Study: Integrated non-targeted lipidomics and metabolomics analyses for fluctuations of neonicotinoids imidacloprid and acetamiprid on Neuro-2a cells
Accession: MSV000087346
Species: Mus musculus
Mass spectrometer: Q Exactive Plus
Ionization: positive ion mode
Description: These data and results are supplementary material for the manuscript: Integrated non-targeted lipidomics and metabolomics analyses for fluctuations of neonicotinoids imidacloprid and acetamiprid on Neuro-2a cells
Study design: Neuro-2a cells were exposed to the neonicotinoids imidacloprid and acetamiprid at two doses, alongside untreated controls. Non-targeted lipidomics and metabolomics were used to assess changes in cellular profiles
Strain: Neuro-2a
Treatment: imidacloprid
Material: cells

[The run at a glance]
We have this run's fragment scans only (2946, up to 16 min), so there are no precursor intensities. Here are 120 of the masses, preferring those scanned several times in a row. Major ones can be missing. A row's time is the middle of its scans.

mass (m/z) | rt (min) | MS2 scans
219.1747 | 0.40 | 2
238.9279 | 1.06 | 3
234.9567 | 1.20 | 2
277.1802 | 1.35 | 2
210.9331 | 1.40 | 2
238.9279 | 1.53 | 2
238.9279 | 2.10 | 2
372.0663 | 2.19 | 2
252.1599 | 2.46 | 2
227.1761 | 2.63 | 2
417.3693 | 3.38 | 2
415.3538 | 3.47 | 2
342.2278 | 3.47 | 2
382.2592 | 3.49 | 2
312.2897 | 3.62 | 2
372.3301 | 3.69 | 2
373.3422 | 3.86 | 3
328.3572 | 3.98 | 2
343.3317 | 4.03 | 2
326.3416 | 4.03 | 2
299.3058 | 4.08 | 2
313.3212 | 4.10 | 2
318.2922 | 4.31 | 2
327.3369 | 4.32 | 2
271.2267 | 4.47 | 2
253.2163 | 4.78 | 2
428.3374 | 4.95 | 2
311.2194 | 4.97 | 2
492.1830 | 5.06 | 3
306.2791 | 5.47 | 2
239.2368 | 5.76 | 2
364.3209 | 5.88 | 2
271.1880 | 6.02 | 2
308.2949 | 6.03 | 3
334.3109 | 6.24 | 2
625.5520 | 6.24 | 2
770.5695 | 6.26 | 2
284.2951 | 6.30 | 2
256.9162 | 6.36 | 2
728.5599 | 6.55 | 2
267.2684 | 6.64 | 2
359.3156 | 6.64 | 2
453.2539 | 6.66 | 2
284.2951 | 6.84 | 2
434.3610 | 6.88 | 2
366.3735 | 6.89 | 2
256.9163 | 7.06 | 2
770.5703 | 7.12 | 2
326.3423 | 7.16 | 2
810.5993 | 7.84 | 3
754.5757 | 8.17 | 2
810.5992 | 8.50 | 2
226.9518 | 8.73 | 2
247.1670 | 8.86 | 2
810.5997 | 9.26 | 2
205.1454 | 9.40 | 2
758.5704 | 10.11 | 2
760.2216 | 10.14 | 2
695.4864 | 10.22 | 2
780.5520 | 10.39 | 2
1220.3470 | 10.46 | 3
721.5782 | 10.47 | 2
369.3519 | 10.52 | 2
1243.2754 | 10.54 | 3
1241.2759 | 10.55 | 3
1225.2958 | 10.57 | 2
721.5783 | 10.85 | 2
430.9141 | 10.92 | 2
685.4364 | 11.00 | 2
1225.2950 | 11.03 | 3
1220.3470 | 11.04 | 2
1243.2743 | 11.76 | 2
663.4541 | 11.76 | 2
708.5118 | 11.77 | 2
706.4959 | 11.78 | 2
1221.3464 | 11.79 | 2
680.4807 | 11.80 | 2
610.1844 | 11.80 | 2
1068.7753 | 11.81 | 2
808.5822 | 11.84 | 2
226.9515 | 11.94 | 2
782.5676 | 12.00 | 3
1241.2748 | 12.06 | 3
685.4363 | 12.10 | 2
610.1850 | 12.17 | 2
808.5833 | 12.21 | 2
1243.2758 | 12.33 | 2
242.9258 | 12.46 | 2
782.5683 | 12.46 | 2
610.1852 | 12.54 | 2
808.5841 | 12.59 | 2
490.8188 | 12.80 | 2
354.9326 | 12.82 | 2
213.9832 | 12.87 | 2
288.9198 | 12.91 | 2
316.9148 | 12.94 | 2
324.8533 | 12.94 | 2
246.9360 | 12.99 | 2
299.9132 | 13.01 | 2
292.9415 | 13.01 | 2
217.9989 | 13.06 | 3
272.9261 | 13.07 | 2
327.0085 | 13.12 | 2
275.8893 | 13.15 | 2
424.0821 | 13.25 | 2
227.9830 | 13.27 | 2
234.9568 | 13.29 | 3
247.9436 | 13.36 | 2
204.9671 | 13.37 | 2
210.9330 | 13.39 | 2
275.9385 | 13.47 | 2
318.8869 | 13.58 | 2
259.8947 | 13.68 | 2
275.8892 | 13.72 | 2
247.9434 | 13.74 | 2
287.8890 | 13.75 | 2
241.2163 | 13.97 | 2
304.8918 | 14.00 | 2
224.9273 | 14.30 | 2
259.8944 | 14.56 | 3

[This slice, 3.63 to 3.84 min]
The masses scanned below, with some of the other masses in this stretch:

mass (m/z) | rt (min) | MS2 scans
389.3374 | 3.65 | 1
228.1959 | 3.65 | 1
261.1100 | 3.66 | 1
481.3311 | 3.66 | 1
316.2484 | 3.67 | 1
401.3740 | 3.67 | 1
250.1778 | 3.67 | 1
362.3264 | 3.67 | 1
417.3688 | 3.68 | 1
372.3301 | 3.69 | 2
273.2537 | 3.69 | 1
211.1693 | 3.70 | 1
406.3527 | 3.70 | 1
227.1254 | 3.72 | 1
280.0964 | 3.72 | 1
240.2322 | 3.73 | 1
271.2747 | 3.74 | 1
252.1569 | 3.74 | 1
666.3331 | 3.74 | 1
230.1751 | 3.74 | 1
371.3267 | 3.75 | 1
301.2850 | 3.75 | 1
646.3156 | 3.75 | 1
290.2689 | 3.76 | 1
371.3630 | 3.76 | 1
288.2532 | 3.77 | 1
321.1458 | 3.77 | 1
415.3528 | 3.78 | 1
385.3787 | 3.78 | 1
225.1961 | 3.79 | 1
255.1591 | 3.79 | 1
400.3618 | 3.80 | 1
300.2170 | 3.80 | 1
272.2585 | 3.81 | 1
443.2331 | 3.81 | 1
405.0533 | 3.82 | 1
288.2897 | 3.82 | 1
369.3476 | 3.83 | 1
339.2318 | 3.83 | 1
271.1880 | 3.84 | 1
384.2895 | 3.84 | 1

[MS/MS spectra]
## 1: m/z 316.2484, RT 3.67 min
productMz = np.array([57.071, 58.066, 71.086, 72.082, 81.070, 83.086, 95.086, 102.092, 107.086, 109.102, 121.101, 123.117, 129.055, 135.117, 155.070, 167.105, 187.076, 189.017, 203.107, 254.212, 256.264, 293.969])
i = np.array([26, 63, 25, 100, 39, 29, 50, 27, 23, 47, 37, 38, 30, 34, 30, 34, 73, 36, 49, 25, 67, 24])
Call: The ion is C17H34NO4+. Confidence 0.99.
Fragment ions: 57.071: C4H9+ | 71.086: C5H11+ | 81.070: C6H9+ | 83.086: C6H11+ | 95.086: C7H11+ | 107.086: C8H11+ | 109.102: C8H13+ | 121.101: C9H13+ | 123.117: C9H15+ loss of C8H19NO4 | 129.055: C6H9O3+ loss of C11H25NO | 135.117: C10H15+ | 155.070: C8H11O3+ | 254.212: C15H28NO2+ loss of C2H6O2

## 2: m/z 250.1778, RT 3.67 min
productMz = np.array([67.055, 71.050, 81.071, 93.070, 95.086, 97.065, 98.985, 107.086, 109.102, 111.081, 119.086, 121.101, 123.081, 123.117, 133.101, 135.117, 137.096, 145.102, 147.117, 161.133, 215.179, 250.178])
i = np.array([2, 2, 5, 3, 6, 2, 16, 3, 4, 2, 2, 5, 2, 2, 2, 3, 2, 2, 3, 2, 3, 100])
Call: The ion is C13H25NNaO2+. Confidence 0.98. Class: Fatty Acyls. Another ion of the same compound would help confirm this.
Fragment ions: 67.055: C5H7+ loss of C8H18NNaO2 | 71.050: C4H7O+ loss of C9H18NNaO | 81.071: C6H9+ loss of C7H16NNaO2 | 93.070: C7H9+ | 95.086: C7H11+ loss of C6H14NNaO2 | 97.065: C6H9O+ loss of C7H16NNaO | 107.086: C8H11+ | 109.102: C8H13+ loss of C5H12NNaO2 | 111.081: C7H11O+ loss of C6H14NNaO | 119.086: C9H11+ | 121.101: C9H13+ | 123.081: C8H11O+ | 123.117: C9H15+ loss of C4H10NNaO2 | 133.101: C10H13+ | 135.117: C10H15+ | 137.096: C9H13O+ | 145.102: C11H13+ | 147.117: C11H15+ | 161.133: C12H17+ | 250.178: C13H25NNaO2+ precursor

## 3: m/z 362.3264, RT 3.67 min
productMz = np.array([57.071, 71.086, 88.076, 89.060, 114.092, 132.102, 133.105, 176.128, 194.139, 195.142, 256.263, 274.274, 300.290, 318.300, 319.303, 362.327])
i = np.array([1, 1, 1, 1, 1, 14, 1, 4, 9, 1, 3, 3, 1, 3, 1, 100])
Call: The ion is C20H44NO4+. Confidence 1.00. Class: Organooxygen compounds.
Fragment ions: 57.071: C4H9+ | 71.086: C5H11+ | 88.076: C4H10NO+ | 114.092: C6H12NO+ | 132.102: C6H14NO2+ | 176.128: C8H18NO3+ loss of C12H26O | 194.139: C8H20NO4+ loss of C12H24 | 256.263: C16H34NO+ loss of C4H10O3 | 274.274: C16H36NO2+ loss of C4H8O2 | 300.290: C18H38NO2+ loss of C2H6O2 | 318.300: C18H40NO3+ loss of C2H4O | 362.327: C20H44NO4+ precursor

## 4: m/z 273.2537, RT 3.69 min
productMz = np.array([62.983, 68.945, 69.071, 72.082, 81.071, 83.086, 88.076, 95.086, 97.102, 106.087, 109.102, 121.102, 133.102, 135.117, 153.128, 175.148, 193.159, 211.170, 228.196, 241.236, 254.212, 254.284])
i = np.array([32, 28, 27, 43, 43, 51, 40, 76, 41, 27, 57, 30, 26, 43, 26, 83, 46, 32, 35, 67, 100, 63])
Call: Precursor loses C2H7N to 228.196. By mass alone: 106.087 C4H12NO2+, 97.102 C7H13+, 88.076 C4H10NO+, 83.086 C6H11+, 72.082 C4H10N+, 69.071 C5H9+. Candidate ion formulas, none certain: C15H33N2O2+, score 0.13. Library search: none.

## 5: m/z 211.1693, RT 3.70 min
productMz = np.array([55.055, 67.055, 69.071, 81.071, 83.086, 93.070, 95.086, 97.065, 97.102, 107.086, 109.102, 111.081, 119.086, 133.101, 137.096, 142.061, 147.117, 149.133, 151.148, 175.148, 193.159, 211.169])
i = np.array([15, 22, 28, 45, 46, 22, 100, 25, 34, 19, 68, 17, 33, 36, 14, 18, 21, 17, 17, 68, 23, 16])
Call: The ion is C13H23O2+. Confidence 1.00.
Fragment ions: 55.055: C4H7+ loss of C9H16O2 | 67.055: C5H7+ loss of C8H16O2 | 69.071: C5H9+ loss of C8H14O2 | 81.071: C6H9+ loss of C7H14O2 | 83.086: C6H11+ loss of C7H12O2 | 93.070: C7H9+ loss of C6H14O2 | 95.086: C7H11+ loss of C6H12O2 | 97.065: C6H9O+ loss of C7H14O | 97.102: C7H13+ loss of C6H10O2 | 107.086: C8H11+ loss of C5H12O2 | 109.102: C8H13+ loss of C5H10O2 | 111.081: C7H11O+ loss of C6H12O | 133.101: C10H13+ | 137.096: C9H13O+ loss of C4H10O | 147.117: C11H15+ | 149.133: C11H17+ loss of C2H6O2 | 151.148: C11H19+ loss of C2H4O2 | 175.148: C13H19+ loss of 2 H2O | 193.159: C13H21O+ loss of H2O | 211.169: C13H23O2+ precursor

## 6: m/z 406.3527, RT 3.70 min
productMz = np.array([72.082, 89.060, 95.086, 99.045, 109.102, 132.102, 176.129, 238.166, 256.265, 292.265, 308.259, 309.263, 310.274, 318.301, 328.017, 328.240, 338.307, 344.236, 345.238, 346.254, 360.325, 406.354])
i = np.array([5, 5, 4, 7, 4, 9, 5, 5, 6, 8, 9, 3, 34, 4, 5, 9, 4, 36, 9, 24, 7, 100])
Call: The ion is C22H48NO5+. A better scan would help confirm this. Confidence 0.91.
Fragment ions: 72.082: C4H10N+ | 95.086: C7H11+ | 99.045: C5H7O2+ | 109.102: C8H13+ | 132.102: C6H14NO2+ | 176.129: C8H18NO3+ | 238.166: C10H24NO5+ loss of C12H24 | 256.265: C16H34NO+ loss of C6H14O4 | 292.265: C19H34NO+ | 308.259: C19H34NO2+ | 310.274: C19H36NO2+ | 318.301: C18H40NO3+ loss of C4H8O2 | 338.307: C21H40NO2+ | 406.354: C22H48NO5+ precursor

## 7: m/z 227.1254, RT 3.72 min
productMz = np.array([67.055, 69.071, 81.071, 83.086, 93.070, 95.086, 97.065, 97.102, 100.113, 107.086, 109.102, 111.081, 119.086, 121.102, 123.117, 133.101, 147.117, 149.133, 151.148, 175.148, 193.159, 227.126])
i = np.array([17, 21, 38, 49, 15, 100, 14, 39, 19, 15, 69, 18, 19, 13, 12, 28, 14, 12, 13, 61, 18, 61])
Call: Best ion formula, uncertain: C10H20NaO4+. Confidence 0.59.
Fragment ions: 67.055: C5H7+ | 69.071: C5H9+ loss of C5H11NaO4 | 81.071: C6H9+ | 83.086: C6H11+ loss of C4H9NaO4 | 93.070: C7H9+ | 95.086: C7H11+ | 97.065: C6H9O+ | 97.102: C7H13+ loss of C3H7NaO4 | 107.086: C8H11+ | 109.102: C8H13+ | 111.081: C7H11O+ | 119.086: C9H11+ | 121.102: C9H13+ | 123.117: C9H15+ | 133.101: C10H13+ | 227.126: C10H20NaO4+ precursor

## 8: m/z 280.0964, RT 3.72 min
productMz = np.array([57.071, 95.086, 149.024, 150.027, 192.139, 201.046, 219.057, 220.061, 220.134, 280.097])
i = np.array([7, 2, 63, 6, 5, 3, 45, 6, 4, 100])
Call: Best ion formula, uncertain: C18H16OP+. What was isolated is the M+1 isotope of that ion.

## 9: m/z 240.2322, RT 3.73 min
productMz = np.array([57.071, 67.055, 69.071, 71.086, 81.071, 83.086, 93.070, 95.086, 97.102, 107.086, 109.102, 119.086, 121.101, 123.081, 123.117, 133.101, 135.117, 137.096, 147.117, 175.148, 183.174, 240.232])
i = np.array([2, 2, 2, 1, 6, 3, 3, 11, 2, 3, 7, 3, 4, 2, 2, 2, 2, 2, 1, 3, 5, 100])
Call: The ion is C15H30NO+. Confidence 0.99.
Fragment ions: 57.071: C4H9+ loss of C11H21NO | 67.055: C5H7+ loss of C10H23NO | 69.071: C5H9+ loss of C10H21NO | 71.086: C5H11+ loss of C10H19NO | 81.071: C6H9+ loss of C9H21NO | 83.086: C6H11+ loss of C9H19NO | 93.070: C7H9+ | 95.086: C7H11+ loss of C8H19NO | 97.102: C7H13+ loss of C8H17NO | 107.086: C8H11+ | 109.102: C8H13+ loss of C7H17NO | 119.086: C9H11+ | 121.101: C9H13+ | 123.081: C8H11O+ | 123.117: C9H15+ loss of C6H15NO | 183.174: C12H23O+ loss of C3H7N | 240.232: C15H30NO+ precursor

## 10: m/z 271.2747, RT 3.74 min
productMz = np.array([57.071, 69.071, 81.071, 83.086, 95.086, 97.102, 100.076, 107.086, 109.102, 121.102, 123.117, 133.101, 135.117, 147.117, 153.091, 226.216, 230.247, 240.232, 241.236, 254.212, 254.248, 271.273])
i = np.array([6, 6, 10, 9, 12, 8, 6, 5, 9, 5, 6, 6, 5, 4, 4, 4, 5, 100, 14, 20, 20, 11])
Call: The ion is C16H35N2O+. Confidence 0.96.
Fragment ions: 57.071: C4H9+ | 69.071: C5H9+ | 81.071: C6H9+ | 83.086: C6H11+ loss of C10H24N2O | 95.086: C7H11+ | 97.102: C7H13+ loss of C9H22N2O | 100.076: C5H10NO+ loss of C11H25N | 107.086: C8H11+ | 109.102: C8H13+ | 121.102: C9H13+ | 123.117: C9H15+ | 133.101: C10H13+ | 135.117: C10H15+ | 147.117: C11H15+ | 240.232: C15H30NO+ loss of CH5N | 254.248: C16H32NO+ loss of NH3 | 271.273: C16H35N2O+ precursor

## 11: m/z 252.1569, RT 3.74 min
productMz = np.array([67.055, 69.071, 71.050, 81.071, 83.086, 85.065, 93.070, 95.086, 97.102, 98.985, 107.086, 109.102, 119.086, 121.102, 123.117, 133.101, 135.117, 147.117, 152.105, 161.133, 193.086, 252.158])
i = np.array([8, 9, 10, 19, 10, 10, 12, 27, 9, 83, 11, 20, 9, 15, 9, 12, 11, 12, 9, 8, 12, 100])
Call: C12H23NO3, seen as [M+Na]+; assigned to Icaridin, CCC(C)OC(=O)N1CCCCC1CCO. Another ion of the same compound would help confirm this. Confidence 0.93.
Fragment ions: 67.055: C5H7+ loss of C7H16NNaO3 | 69.071: C5H9+ loss of C7H14NNaO3 | 71.050: C4H7O+ loss of C8H16NNaO2 | 81.071: C6H9+ loss of C6H14NNaO3 | 83.086: C6H11+ loss of C6H12NNaO3 | 85.065: C5H9O+ loss of C7H14NNaO2 | 93.070: C7H9+ | 95.086: C7H11+ loss of C5H12NNaO3 | 97.102: C7H13+ loss of C5H10NNaO3 | 107.086: C8H11+ | 109.102: C8H13+ loss of C4H10NNaO3 | 119.086: C9H11+ | 121.102: C9H13+ | 123.117: C9H15+ loss of C3H8NNaO3 | 133.101: C10H13+ | 135.117: C10H15+ | 147.117: C11H15+ | 152.105: C7H15NNaO+ loss of C5H8O2 | 161.133: C12H17+ | 252.158: C12H23NNaO3+ precursor

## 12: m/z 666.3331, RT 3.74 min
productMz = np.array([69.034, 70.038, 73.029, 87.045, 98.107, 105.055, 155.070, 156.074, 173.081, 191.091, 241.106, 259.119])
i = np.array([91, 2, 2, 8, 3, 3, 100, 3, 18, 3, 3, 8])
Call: C30H52NO15+; most likely C30H48O15 as [M+NH4]+. No structure assigned. Confidence 0.95. Class: Carboxylic acids and derivatives.
Fragment ions: 69.034: C4H5O+ | 87.045: C4H7O2+ | 155.070: C8H11O3+ | 173.081: C8H13O4+ | 259.119: C12H19O6+
Chance of each structure for C30H48O15 [M+NH4]+: CCOC(=O)CC(C)OC(=O)CC(C)OC(=O)CC(C)OC(=O)CC(C)OC(=O)CC(C)OC(=O)CC(C)OC(=O)CC(C)O (in silico) 0.17 | other 0.83

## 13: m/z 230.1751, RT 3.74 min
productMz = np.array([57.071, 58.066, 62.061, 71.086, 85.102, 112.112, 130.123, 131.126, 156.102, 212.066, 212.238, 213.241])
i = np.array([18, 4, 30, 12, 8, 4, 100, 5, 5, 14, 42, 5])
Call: Appears at about the same time as scan 11, and the two masses fit one molecule, C12H23NO3, as [M+Na]+ there and [M+H]+ here. C12H23NO3, seen as [M+H]+; assigned to Icaridin, CCC(C)OC(=O)N1CCCCC1CCO. Confidence 0.99. Class: Piperidines.
Fragment ions: 57.071: C4H9+ (*C(C)CC) | 62.061: C2H8NO+ loss of C10H16O2 | 71.086: C5H11+ loss of C7H13NO3 | 85.102: C6H13+ loss of C6H11NO3 | 112.112: C7H14N+ loss of C5H10O3 | 130.123: C7H16NO+ (*N1CCCCC1CCO) | 156.102: C8H14NO2+ (*C(=O)N1CCCCC1CCO)
Chance of each structure for C12H23NO3 [M+H]+: Icaridin, CCC(C)OC(=O)N1CCCCC1CCO 0.99 | other 0.01

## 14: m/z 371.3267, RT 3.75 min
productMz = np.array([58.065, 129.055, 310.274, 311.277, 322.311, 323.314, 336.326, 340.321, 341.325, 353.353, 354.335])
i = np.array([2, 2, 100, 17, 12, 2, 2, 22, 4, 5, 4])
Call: Candidate ion formulas, none certain: C21H43N2O3+, score 0.78. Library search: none.

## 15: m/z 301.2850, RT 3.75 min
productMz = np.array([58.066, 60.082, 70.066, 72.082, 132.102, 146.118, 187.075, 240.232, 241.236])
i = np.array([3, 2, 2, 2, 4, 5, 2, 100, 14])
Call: Likely lauramidopropyl dimethylamine oxide, CCCCCCCCCCCC(=O)NCCC[N+](C)(C)[O-] or a close isomer (C17H36N2O2, [M+H]+). Confidence 0.74. Class: Fatty Acyls.
Fragment ions: 146.118: C7H16NO2+ loss of C10H21N | 240.232: C15H30NO+ loss of C2H7NO

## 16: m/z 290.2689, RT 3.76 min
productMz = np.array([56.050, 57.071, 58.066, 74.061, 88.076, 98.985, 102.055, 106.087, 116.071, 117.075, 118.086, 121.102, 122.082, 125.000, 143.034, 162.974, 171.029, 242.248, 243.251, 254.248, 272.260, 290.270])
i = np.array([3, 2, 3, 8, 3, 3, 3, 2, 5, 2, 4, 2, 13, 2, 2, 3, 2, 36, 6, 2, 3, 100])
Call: The ion is C16H36NO3+. Confidence 0.98.
Fragment ions: 56.050: C3H6N+ | 57.071: C4H9+ | 58.066: C3H8N+ | 74.061: C3H8NO+ | 88.076: C4H10NO+ | 102.055: C4H8NO2+ | 106.087: C4H12NO2+ loss of C12H24O | 116.071: C5H10NO2+ | 118.086: C5H12NO2+ loss of C11H24O | 121.102: C9H13+ | 122.082: C4H12NO3+ loss of C12H24 | 242.248: C15H32NO+ loss of CH4O2 | 254.248: C16H32NO+ loss of 2 H2O | 272.260: C16H34NO2+ loss of H2O | 290.270: C16H36NO3+ precursor

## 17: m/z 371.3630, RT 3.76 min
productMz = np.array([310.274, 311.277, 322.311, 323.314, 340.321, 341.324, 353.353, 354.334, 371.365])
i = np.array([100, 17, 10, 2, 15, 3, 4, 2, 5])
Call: Precursor loses CH5N to 340.321. Candidate ion formulas, none certain: C22H47N2O2+, score 0.61. Top candidate: [M+H]+ of C22H46N2O2. If C22H47N2O2+: fragments: 340.321 C21H42NO2+, 322.311 C21H40NO+. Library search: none.

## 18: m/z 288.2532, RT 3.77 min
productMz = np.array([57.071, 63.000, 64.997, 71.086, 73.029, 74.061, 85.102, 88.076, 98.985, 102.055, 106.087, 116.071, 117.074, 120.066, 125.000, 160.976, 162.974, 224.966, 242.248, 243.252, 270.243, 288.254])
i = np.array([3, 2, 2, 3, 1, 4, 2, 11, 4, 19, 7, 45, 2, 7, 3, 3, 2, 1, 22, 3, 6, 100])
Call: C16H34NO3+; most likely C16H33NO3 as [M+H]+. No structure assigned. Confidence 0.71.
Fragment ions: 57.071: C4H9+ | 71.086: C5H11+ | 74.061: C3H8NO+ | 88.076: C4H10NO+ | 102.055: C4H8NO2+ loss of C12H26O | 106.087: C4H12NO2+ loss of C12H22O | 116.071: C5H10NO2+ loss of C11H24O | 120.066: C4H10NO3+ loss of C12H24 | 242.248: C15H32NO+ loss of CH2O2 | 270.243: C16H32NO2+ loss of H2O | 288.254: C16H34NO3+ precursor

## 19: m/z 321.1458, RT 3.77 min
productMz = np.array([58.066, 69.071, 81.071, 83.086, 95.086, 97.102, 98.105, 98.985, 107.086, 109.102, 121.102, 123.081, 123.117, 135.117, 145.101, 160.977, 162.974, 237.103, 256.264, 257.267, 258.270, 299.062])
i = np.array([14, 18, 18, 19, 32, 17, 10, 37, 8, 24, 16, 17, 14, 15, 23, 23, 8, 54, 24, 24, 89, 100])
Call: By mass alone: 145.101 C11H13+, 135.117 C10H15+, 123.117 C9H15+, 123.081 C8H11O+, 121.102 C9H13+, 109.102 C8H13+, 107.086 C8H11+, 97.102 C7H13+, 95.086 C7H11+, 83.086 C6H11+, 81.071 C6H9+, 69.071 C5H9+, 58.066 C3H8N+. No formula scored well. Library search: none.

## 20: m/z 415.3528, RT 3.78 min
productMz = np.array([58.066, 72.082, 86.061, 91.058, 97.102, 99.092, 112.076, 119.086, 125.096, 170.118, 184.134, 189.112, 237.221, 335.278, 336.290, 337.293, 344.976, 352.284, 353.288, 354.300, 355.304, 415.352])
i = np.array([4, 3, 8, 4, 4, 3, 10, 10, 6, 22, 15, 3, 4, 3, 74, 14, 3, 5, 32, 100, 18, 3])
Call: C23H47N2O4+; most likely C23H46N2O4 as [M+H]+. No structure assigned. Confidence 0.79.
Fragment ions: 58.066: C3H8N+ | 86.061: C4H8NO+ | 97.102: C7H13+ | 112.076: C6H10NO+ | 119.086: C9H11+ | 125.096: C8H13O+ | 170.118: C9H16NO2+ | 184.134: C10H18NO2+ | 237.221: C16H29O+ loss of C7H18N2O3 | 336.290: C21H38NO2+ | 352.284: C21H38NO3+ | 354.300: C21H40NO3+ loss of C2H7NO | 415.352: C23H47N2O4+ precursor
Chance of each structure for C23H46N2O4 [M+H]+: C[N+](C)([O-])CCCNC(=O)CCCCCCCCCCCCCCCCC(=O)O (in silico) 0.18 | other 0.82

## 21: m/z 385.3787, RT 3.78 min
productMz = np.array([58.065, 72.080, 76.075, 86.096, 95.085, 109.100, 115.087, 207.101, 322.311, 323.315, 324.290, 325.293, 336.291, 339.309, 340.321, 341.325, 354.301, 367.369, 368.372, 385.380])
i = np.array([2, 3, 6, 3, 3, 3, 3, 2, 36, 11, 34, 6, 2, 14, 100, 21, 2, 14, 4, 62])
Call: Best ion formula, uncertain: C23H49N2O2+. Confidence 0.70.
Fragment ions: 76.075: C3H10NO+ | 322.311: C21H40NO+ | 340.321: C21H42NO2+ loss of C2H7N | 367.369: C23H47N2O+ loss of H2O | 385.380: C23H49N2O2+ precursor

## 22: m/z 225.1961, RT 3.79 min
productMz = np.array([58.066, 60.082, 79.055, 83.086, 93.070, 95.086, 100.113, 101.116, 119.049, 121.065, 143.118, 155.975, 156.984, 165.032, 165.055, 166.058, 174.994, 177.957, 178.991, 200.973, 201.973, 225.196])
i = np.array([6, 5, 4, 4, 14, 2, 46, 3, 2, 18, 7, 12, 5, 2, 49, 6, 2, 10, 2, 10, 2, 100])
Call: Best ion formula, uncertain: C13H25N2O+. Confidence 0.83.
Fragment ions: 58.066: C3H8N+ loss of C10H17NO | 60.082: C3H10N+ loss of C10H15NO | 79.055: C6H7+ loss of C7H18N2O | 83.086: C6H11+ loss of C7H14N2O | 93.070: C7H9+ loss of C6H16N2O | 95.086: C7H11+ loss of C6H14N2O | 100.113: C6H14N+ loss of C7H11NO | 121.065: C8H9O+ | 143.118: C7H15N2O+ loss of C6H10 | 225.196: C13H25N2O+ precursor

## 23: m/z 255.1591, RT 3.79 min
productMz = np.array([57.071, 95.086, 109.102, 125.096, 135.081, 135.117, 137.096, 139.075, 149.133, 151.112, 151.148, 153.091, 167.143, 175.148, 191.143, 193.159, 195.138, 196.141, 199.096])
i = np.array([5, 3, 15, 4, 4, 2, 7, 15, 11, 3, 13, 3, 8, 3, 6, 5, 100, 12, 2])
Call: The ion is C14H23O4+. Confidence 0.99.
Fragment ions: 57.071: C4H9+ loss of C10H14O4 | 109.102: C8H13+ loss of C6H10O4 | 125.096: C8H13O+ loss of C6H10O3 | 137.096: C9H13O+ loss of C5H10O3 | 139.075: C8H11O2+ loss of C6H12O2 | 149.133: C11H17+ loss of C3H6O4 | 151.148: C11H19+ loss of C3H4O4 | 167.143: C11H19O+ loss of C3H4O3 | 191.143: C13H19O+ loss of CH2O2 + H2O | 193.159: C13H21O+ loss of CH2O3 | 195.138: C12H19O2+ loss of C2H4O2

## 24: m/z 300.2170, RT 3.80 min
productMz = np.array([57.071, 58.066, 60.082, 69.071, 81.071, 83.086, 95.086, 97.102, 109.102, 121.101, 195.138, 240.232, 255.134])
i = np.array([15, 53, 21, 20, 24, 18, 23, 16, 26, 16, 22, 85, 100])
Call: Best ion formula, uncertain: C16H30NO4+. Confidence 0.78.
Fragment ions: 57.071: C4H9+ | 69.071: C5H9+ | 81.071: C6H9+ | 83.086: C6H11+ | 95.086: C7H11+ | 97.102: C7H13+ | 109.102: C8H13+ loss of C8H17NO4 | 121.101: C9H13+ loss of C7H17NO4 | 195.138: C12H19O2+ loss of C4H11NO2

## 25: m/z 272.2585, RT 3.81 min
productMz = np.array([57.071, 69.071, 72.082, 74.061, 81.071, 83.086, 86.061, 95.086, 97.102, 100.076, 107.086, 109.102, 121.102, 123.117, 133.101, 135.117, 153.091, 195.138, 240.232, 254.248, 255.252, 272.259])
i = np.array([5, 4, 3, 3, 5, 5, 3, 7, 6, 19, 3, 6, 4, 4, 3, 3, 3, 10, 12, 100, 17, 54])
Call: C16H34NO2+; most likely C16H33NO2 as [M+H]+. No structure assigned. Confidence 0.76.
Fragment ions: 57.071: C4H9+ | 69.071: C5H9+ | 81.071: C6H9+ | 83.086: C6H11+ loss of C10H23NO2 | 95.086: C7H11+ | 97.102: C7H13+ loss of C9H21NO2 | 100.076: C5H10NO+ loss of C11H24O | 109.102: C8H13+ | 121.102: C9H13+ | 240.232: C15H30NO+ loss of CH4O | 254.248: C16H32NO+ loss of H2O | 272.259: C16H34NO2+ precursor
Chance of each structure for C16H33NO2 [M+H]+: CCCCCCCCCCCCN1CCOC(O)C1 (in silico) 0.11 | other 0.89

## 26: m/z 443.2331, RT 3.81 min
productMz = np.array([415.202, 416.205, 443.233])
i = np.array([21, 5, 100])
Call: Best ion formula, uncertain: C28H31N2O3+. Confidence 0.85. Class: Benzopyrans.
Fragment ions: 415.202: C26H27N2O3+ loss of C2H4 | 443.233: C28H31N2O3+ precursor

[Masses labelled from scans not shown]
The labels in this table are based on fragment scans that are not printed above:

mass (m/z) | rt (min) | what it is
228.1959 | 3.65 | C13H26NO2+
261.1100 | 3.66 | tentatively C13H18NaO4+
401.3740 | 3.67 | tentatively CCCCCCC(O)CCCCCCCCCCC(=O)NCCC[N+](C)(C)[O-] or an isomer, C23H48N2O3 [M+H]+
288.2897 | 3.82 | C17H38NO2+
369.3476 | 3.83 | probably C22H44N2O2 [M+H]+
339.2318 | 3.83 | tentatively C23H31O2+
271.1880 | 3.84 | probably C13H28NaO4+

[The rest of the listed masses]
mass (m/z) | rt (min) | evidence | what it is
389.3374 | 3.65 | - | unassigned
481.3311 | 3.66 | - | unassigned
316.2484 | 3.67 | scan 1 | C17H34NO4+
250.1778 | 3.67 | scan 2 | probably C13H25NNaO2+
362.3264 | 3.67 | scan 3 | C20H44NO4+
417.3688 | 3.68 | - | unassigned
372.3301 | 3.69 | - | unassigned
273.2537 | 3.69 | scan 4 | unassigned
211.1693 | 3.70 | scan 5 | C13H23O2+
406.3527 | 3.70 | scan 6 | probably C22H48NO5+
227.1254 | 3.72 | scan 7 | tentatively C10H20NaO4+
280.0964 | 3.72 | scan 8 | perhaps an isotope peak of C18H16OP+
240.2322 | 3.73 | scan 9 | C15H30NO+
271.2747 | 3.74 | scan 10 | C16H35N2O+
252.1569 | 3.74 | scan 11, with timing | probably [M+Na]+ of the molecule that gives 230.1751 (Icaridin)
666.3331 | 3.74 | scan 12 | probably C30H48O15 [M+NH4]+
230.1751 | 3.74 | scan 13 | Icaridin, C12H23NO3 [M+H]+
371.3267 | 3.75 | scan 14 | unassigned
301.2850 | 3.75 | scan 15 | likely lauramidopropyl dimethylamine oxide or an isomer, C17H36N2O2 [M+H]+, usually a lab contaminant
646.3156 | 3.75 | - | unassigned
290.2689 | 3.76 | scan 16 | C16H36NO3+
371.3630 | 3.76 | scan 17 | unassigned
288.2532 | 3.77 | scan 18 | probably C16H33NO3 [M+H]+
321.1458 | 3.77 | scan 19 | unassigned
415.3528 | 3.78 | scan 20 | probably C23H46N2O4 [M+H]+
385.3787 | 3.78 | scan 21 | tentatively C23H49N2O2+
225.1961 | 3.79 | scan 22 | tentatively C13H25N2O+
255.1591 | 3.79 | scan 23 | C14H23O4+
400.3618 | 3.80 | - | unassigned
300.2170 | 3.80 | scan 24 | tentatively C16H30NO4+
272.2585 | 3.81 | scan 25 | probably C16H33NO2 [M+H]+
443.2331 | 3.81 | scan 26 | tentatively C28H31N2O3+
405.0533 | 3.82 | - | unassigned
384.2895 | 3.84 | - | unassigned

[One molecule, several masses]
- At 3.74 min, 2 masses probably come from one molecule, Icaridin (C12H23NO3): 230.1751 [M+H]+ and 252.1569 [M+Na]+.